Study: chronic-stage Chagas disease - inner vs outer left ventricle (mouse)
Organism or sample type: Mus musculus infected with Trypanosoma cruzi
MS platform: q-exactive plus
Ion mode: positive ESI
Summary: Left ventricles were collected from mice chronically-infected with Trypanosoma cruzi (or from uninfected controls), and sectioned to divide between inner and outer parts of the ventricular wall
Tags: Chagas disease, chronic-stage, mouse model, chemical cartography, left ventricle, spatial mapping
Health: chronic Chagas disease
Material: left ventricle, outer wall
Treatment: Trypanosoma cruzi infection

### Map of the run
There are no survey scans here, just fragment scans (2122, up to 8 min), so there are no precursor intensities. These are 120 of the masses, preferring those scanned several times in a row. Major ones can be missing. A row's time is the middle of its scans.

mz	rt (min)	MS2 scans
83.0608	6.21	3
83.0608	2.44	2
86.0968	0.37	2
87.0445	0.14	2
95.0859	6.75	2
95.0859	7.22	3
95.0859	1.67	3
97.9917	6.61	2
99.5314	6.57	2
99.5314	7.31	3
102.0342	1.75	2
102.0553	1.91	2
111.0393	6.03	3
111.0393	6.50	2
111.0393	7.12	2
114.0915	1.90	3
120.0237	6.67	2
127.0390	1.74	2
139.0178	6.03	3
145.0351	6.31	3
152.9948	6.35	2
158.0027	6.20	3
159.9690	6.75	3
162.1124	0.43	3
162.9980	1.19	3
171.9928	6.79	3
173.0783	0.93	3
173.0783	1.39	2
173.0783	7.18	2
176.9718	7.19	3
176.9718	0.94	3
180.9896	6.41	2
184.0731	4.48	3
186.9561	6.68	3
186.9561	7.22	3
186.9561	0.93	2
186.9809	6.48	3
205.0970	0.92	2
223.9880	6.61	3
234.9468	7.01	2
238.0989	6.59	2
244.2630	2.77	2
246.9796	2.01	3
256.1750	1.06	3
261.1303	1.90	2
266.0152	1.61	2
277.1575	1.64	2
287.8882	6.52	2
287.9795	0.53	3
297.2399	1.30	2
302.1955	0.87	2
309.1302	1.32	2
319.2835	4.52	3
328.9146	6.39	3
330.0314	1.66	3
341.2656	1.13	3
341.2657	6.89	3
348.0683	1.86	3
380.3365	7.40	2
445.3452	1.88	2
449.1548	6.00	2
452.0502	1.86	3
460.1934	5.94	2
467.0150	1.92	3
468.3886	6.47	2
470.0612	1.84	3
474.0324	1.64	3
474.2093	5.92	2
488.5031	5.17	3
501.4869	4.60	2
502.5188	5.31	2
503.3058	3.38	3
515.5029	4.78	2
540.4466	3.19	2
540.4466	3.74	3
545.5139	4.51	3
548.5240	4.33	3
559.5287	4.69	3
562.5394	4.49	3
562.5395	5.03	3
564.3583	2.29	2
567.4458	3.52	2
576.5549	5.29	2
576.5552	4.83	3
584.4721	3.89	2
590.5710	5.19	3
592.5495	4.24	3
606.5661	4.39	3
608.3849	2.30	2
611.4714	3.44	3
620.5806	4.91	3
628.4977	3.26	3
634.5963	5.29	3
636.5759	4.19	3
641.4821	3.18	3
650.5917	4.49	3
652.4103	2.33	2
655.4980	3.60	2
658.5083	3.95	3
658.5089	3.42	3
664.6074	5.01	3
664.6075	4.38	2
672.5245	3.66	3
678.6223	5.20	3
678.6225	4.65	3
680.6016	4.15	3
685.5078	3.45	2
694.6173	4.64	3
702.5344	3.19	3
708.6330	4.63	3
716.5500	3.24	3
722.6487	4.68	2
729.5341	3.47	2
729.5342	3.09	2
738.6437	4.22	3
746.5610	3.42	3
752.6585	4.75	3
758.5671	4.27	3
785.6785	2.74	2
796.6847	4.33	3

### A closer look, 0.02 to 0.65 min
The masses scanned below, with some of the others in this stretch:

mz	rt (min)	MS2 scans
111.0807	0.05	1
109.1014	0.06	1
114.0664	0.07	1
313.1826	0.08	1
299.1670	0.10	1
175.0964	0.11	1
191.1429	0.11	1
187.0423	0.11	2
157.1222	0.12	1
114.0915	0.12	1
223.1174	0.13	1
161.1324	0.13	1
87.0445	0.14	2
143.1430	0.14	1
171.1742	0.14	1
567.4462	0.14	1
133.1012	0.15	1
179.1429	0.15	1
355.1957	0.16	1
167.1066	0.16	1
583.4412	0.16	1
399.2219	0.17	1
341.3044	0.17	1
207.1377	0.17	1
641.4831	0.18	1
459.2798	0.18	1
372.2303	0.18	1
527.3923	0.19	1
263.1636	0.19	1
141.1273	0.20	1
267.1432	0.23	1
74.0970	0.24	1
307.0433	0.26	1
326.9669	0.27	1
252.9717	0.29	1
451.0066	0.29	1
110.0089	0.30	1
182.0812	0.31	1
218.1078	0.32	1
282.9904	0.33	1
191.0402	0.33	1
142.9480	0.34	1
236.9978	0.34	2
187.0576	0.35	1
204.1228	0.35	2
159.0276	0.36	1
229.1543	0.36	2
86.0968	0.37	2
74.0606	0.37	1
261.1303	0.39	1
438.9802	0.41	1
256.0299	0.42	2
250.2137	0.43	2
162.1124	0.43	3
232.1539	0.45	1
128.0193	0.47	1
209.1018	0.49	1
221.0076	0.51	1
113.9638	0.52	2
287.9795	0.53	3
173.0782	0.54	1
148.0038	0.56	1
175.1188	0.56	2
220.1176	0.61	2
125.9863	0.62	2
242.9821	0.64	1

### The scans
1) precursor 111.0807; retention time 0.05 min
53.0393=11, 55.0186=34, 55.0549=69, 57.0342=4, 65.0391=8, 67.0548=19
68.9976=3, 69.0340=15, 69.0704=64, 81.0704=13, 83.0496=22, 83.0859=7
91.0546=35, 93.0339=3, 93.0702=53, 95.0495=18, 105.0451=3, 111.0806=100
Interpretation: Composition C7H11O+; not identified further. Confidence 1.00.
Peaks:
- 111.0806: precursor
- 95.0495: C6H7O+ loss of CH4
- 93.0702: C7H9+ loss of H2O
- 83.0859: C6H11+ loss of CO
- 83.0496: C5H7O+ loss of C2H4
- 81.0704: C6H9+ loss of CH2O
- 69.0704: C5H9+ loss of C2H2O
- 69.0340: C4H5O+ loss of C3H6
- 67.0548: C5H7+ loss of C2H4O
- 65.0391: C5H5+ loss of C2H6O
- 57.0342: C3H5O+ loss of C4H6
- 55.0549: C4H7+ loss of C3H4O
- 55.0186: C3H3O+ loss of C4H8
- 53.0393: C4H5+ loss of C3H6O

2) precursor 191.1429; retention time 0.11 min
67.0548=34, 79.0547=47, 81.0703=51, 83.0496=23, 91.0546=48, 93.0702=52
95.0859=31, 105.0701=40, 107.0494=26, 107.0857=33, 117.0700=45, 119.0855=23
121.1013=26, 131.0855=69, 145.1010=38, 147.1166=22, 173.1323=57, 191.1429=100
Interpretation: Composition C13H19O+; not identified further. Confidence 1.00.
Peaks:
- 191.1429: precursor
- 173.1323: C13H17+ loss of H2O
- 147.1166: C11H15+ loss of C2H4O
- 145.1010: C11H13+ loss of C2H6O
- 131.0855: C10H11+ loss of C3H8O
- 121.1013: C9H13+ loss of C4H6O
- 119.0855: C9H11+ loss of C4H8O
- 117.0700: C9H9+ loss of C4H10O
- 107.0857: C8H11+ loss of C5H8O
- 107.0494: C7H7O+ loss of C6H12
- 105.0701: C8H9+ loss of C5H10O
- 95.0859: C7H11+ loss of C6H8O
- 93.0702: C7H9+ loss of C6H10O
- 91.0546: C7H7+
- 83.0496: C5H7O+
- 81.0703: C6H9+
- 79.0547: C6H7+
- 67.0548: C5H7+

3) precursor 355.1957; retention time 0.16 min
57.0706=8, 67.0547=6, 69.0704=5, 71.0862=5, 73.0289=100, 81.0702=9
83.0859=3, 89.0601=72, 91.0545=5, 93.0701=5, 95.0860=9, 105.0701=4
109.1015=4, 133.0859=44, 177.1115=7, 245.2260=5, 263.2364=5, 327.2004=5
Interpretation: Ion C15H31O9+, likely [M+H]+ of C15H30O9; structure open. Confidence 0.95.
Peaks:
- 327.2004: C14H31O8+ loss of CO
- 109.1015: C8H13+
- 95.0860: C7H11+
- 93.0701: C7H9+
- 91.0545: C7H7+
- 89.0601: C4H9O2+
- 81.0702: C6H9+
- 73.0289: C3H5O2+
- 71.0862: C5H11+
- 69.0704: C5H9+
- 67.0547: C5H7+
- 57.0706: C4H9+
Structure candidates for C15H30O9 [M+H]+, most likely first:
- O=COCCOCCOCCOCCOCCOCCOCCO (in silico) (0.22)
- none of these (0.78)

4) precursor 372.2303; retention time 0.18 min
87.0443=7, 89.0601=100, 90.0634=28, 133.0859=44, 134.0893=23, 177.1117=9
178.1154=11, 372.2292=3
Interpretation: By mass alone: 89.0601 C4H9O2+, 87.0443 C4H7O2+.

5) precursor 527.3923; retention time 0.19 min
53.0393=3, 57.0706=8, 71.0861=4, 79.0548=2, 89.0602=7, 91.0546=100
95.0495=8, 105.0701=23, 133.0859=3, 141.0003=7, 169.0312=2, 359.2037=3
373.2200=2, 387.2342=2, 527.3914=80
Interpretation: Ranked ion formulas (unconfirmed): C30H55O7+, score 0.63. If right, neutral C30H54O7, [M+H]+. Under C30H55O7+: fragment formulas: 105.0701 C8H9+, 95.0495 C6H7O+, 91.0546 C7H7+, 57.0706 C4H9+.

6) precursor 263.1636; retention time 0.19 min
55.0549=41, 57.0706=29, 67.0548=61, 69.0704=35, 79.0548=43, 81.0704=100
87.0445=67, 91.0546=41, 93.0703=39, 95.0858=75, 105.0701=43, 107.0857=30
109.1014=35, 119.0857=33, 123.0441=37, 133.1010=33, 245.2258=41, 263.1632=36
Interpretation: Composition C16H23O3+; not identified further. Confidence 1.00.
Peaks:
- 263.1632: precursor
- 123.0441: C7H7O2+
- 119.0857: C9H11+
- 109.1014: C8H13+
- 107.0857: C8H11+
- 105.0701: C8H9+
- 95.0858: C7H11+
- 93.0703: C7H9+
- 91.0546: C7H7+
- 87.0445: C4H7O2+
- 81.0704: C6H9+
- 79.0548: C6H7+
- 69.0704: C5H9+
- 67.0548: C5H7+
- 57.0706: C4H9+
- 55.0549: C4H7+
Structure candidates for C16H24O4 [M+H-H2O]+, most likely first:
- CC1CCCC=CC2CC(O)CC2C(O)C=CC(=O)O1 (0.11)
- none of these (0.89)

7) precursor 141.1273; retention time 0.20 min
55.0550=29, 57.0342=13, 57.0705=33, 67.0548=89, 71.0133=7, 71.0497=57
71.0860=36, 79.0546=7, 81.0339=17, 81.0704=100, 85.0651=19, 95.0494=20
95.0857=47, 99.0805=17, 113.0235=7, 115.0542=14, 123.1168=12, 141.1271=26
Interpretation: Ion C9H17O+, likely [M+H]+ of C9H16O; structure open. Confidence 0.92.
Peaks:
- 141.1271: precursor
- 123.1168: C9H15+ loss of H2O
- 99.0805: C6H11O+ loss of C3H6
- 95.0857: C7H11+ loss of C2H6O
- 85.0651: C5H9O+ loss of C4H8
- 81.0704: C6H9+ loss of C3H8O
- 79.0546: C6H7+
- 71.0860: C5H11+ loss of C4H6O
- 71.0497: C4H7O+ loss of C5H10
- 67.0548: C5H7+ loss of C4H10O
- 57.0705: C4H9+ loss of C5H8O
- 57.0342: C3H5O+ loss of C6H12
- 55.0550: C4H7+ loss of C5H10O
Structure candidates for C9H16O [M+H]+, most likely first:
- 1-Nonen-4-one, C=CCC(=O)CCCCC (0.19)
- 5-methyloct-2-en-4-one, CC=CC(=O)C(C)CCC (0.04)
- none of these (0.77)

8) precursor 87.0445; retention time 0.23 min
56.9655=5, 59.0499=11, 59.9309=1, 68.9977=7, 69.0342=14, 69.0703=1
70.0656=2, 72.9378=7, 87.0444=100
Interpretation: Mass differences fit H2O to 69.0342, CO to 59.0499. By mass alone: 69.0342 C4H5O+, 59.0499 C3H7O+.

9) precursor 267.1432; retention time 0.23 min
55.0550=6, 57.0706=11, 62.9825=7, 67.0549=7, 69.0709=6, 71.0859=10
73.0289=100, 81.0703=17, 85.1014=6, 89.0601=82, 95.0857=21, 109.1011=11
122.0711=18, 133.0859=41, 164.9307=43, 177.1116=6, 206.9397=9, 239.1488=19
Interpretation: Ion C11H23O7+, likely [M+H]+ of C11H22O7; structure open. Confidence 0.80.
Peaks:
- 239.1488: C10H23O6+ loss of CO
- 109.1011: C8H13+
- 95.0857: C7H11+
- 89.0601: C4H9O2+
- 85.1014: C6H13+
- 81.0703: C6H9+
- 73.0289: C3H5O2+
- 71.0859: C5H11+
- 69.0709: C5H9+
- 67.0549: C5H7+
- 57.0706: C4H9+
- 55.0550: C4H7+
Structure candidates for C11H22O7 [M+H]+, most likely first:
- O=COCCOCCOCCOCCOCCO (in silico) (0.20)
- none of these (0.80)

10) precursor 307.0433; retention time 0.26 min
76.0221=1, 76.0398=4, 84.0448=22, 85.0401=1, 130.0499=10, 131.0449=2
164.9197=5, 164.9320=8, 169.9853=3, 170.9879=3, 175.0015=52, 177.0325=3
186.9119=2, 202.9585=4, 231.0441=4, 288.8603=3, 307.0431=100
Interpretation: Mass differences fit C5H8O4 to 175.0015. By mass alone: 130.0499 C5H8NO3+, 84.0448 C4H6NO+, 76.0398 C2H6NO2+. Ranked ion formulas (unconfirmed): C8H12N4O7P+, score 0.25.

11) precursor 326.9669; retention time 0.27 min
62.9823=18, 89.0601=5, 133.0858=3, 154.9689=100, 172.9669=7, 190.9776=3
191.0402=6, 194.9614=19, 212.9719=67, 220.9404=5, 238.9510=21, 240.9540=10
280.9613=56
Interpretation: Reads as inorganic or metal-containing ion. Confidence 0.80.

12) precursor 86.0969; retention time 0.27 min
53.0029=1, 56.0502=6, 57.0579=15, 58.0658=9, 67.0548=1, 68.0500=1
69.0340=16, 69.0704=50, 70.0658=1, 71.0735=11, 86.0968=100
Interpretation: Mass differences fit NH3 to 69.0704, C2H4 to 58.0658. By mass alone: 69.0704 C5H9+, 58.0658 C3H8N+, 56.0502 C3H6N+.

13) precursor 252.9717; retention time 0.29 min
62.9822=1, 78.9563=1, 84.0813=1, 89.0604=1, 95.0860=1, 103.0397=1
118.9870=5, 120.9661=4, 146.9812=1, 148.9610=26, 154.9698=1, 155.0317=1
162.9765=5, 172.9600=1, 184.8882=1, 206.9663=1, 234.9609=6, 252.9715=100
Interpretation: Ion C4H7NaO9P+, likely [M+Na]+ of C4H7O9P; structure open. Confidence 0.92.
Peaks:
- 252.9715: precursor
- 234.9609: C4H5NaO8P+ loss of H2O
- 162.9765: C2H5NaO5P+ loss of C2H2O4
- 148.9610: CH3NaO5P+
- 118.9870: CH5NaO3P+

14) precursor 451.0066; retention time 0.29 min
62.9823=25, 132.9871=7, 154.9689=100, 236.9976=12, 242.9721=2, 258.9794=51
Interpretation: Reads as inorganic or metal-containing ion. Confidence 0.80.

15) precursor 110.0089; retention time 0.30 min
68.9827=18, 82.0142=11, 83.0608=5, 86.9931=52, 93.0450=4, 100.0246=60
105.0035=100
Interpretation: Likely magnesium adduct ion: MgC3H4NO2+. Confidence 0.96.

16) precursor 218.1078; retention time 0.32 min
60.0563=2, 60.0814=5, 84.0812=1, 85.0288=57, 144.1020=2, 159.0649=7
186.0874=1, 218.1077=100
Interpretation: By mass alone: 60.0814 C3H10N+.

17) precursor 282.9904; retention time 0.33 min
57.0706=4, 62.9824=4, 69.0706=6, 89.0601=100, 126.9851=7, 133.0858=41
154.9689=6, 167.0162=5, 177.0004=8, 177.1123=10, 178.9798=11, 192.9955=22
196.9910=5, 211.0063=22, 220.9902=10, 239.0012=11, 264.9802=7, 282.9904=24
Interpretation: Mass differences fit CO2 to 239.0012. By mass alone: 69.0706 C5H9+.

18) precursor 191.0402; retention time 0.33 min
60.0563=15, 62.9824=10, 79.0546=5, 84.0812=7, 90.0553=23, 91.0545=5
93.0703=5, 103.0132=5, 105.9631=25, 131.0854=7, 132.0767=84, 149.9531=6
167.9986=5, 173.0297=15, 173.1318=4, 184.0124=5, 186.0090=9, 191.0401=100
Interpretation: Mass differences fit H2O to 173.0297.

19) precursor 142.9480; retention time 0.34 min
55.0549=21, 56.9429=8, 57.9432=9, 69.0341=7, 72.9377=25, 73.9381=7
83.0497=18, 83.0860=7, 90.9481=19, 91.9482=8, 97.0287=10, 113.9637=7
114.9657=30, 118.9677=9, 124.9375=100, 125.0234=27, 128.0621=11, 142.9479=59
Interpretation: Mass differences fit H2O to 124.9375.

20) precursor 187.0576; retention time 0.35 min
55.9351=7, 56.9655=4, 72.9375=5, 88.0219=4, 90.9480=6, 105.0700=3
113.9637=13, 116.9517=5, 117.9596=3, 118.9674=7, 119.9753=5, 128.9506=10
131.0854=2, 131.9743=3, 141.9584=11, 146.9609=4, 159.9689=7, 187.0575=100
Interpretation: Reads as inorganic or metal-containing ion. This scan alone may not settle the call. Confidence 0.78.

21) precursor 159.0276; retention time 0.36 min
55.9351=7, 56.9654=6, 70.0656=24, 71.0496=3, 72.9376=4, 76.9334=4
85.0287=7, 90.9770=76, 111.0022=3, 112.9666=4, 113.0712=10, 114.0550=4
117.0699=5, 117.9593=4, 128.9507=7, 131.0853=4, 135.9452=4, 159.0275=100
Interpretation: By mass alone: 85.0287 C4H5O2+.

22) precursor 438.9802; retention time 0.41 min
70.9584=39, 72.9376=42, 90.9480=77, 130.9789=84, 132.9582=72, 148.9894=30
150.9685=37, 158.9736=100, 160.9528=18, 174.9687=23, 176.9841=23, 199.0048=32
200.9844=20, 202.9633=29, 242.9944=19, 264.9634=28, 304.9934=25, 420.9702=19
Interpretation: Reads as inorganic or metal-containing ion. Confidence 0.80.

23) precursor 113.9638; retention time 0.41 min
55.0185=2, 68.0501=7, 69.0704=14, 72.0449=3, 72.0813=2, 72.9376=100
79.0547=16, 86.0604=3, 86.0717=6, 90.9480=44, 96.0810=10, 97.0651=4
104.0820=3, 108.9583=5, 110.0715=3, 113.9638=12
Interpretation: Likely iron adduct ion: FeC2H4NO+. Confidence 0.97.

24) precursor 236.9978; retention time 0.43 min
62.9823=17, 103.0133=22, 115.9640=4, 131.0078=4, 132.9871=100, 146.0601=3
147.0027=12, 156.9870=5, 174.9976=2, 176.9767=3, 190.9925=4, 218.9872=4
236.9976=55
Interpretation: Ranked ion formulas (unconfirmed): C7H10O5PS+, score 0.41; C8H10ClO4S+, score 0.13.

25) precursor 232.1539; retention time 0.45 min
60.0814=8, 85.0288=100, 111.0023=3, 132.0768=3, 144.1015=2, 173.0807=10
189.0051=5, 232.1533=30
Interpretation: CAR 4:0, C11H22NO4, [M]+ (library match). The spectrum gives chain length, not branching or attachment site.
Peaks:
- 232.1533: precursor
- 173.0807: C8H13O4+ loss of C3H9N
- 144.1015: C7H14NO2+ loss of C4H8O2
- 85.0288: C4H5O2+
- 60.0814: C3H10N+

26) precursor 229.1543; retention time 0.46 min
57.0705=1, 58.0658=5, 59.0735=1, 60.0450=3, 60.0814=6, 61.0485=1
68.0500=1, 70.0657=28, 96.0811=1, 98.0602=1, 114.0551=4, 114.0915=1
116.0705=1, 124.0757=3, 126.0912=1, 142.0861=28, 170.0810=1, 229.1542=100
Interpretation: [M]+ of C11H21N2O3; best candidate, uncertain: Tmap, CC(C(=O)N1CCCC1C(=O)[O-])[N+](C)(C)C. Confidence 0.70.
Peaks:
- 229.1542: precursor
- 170.0810: C8H12NO3+ loss of C3H9N
- 142.0861: C7H12NO2+ loss of C4H9NO
- 124.0757: C7H10NO+
- 114.0915: C6H12NO+
- 114.0551: C5H8NO2+
- 70.0657: C4H8N+
- 60.0814: C3H10N+
- 60.0450: C2H6NO+
- 58.0658: C3H8N+
- 57.0705: C4H9+
Structure candidates for C11H20N2O3 [M]+, most likely first:
- Tmap, CC(C(=O)N1CCCC1C(=O)[O-])[N+](C)(C)C (0.70)
- none of these (0.30)

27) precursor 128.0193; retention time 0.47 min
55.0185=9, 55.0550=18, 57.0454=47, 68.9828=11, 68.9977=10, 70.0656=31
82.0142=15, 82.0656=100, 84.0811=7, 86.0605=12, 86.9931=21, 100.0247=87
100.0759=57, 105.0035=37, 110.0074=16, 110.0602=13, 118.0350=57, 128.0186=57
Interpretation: Likely magnesium adduct ion: MgC3H6NO3+. Confidence 0.87.

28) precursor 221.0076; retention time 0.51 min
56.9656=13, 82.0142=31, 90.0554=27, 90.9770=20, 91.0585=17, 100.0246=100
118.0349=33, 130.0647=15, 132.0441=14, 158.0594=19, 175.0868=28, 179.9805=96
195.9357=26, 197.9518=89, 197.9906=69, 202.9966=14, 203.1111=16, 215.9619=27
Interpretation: Mass differences fit H2O to 202.9966.

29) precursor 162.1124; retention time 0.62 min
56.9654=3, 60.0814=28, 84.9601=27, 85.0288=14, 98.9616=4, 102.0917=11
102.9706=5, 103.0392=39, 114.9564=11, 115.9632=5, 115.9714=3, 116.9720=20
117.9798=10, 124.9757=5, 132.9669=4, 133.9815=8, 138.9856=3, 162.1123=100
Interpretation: Composition C7H16NO3+; not identified further.

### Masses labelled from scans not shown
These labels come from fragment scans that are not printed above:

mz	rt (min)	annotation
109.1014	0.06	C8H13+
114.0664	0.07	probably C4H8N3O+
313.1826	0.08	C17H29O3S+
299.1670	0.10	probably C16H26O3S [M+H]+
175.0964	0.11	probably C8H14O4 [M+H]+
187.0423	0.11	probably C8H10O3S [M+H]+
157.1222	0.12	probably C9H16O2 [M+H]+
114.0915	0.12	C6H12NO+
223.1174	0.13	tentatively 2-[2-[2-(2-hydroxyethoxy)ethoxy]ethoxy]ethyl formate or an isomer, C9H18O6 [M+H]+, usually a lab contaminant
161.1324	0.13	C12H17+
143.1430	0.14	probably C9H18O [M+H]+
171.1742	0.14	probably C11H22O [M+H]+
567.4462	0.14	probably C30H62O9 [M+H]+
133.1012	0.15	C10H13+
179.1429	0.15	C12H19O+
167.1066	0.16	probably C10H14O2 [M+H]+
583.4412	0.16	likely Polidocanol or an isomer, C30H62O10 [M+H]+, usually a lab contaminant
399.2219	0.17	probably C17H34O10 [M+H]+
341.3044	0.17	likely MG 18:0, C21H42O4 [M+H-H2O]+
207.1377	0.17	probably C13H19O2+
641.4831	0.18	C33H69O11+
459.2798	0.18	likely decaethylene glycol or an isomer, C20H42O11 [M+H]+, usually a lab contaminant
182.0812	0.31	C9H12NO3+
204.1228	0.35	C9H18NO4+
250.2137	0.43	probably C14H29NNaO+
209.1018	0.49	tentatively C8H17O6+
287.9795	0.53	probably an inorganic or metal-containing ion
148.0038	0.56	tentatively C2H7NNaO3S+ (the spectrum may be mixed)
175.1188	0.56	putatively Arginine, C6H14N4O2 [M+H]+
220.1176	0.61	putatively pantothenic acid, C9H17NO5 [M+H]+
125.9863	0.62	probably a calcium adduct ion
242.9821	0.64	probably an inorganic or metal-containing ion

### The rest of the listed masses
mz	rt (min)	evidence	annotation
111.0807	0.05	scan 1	C7H11O+
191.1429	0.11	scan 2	C13H19O+
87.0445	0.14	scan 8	unknown
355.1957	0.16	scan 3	probably C15H30O9 [M+H]+
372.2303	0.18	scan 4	unknown
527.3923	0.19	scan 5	unknown
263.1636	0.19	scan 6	C16H23O3+
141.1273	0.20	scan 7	probably C9H16O [M+H]+
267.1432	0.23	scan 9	probably C11H22O7 [M+H]+
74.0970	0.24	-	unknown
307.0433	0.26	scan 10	unknown
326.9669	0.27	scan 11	probably an inorganic or metal-containing ion
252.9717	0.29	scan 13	probably C4H7O9P [M+Na]+
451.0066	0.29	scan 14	probably an inorganic or metal-containing ion
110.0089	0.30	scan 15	probably a magnesium adduct ion
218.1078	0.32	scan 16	unknown
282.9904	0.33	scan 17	unknown
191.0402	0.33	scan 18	unknown
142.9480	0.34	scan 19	unknown
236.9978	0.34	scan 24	unknown
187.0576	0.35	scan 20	probably an inorganic or metal-containing ion
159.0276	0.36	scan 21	unknown
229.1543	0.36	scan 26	tentatively Tmap, C11H21N2O3 [M]+
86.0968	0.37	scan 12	unknown
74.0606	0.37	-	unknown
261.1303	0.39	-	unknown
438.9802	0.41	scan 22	probably an inorganic or metal-containing ion
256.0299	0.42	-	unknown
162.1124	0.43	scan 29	probably C7H16NO3+
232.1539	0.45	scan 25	putatively CAR 4:0, C11H22NO4 [M]+
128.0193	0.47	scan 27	probably a magnesium adduct ion
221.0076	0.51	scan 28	unknown
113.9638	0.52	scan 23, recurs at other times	probably an iron adduct ion (perhaps background, or a peak's tail)
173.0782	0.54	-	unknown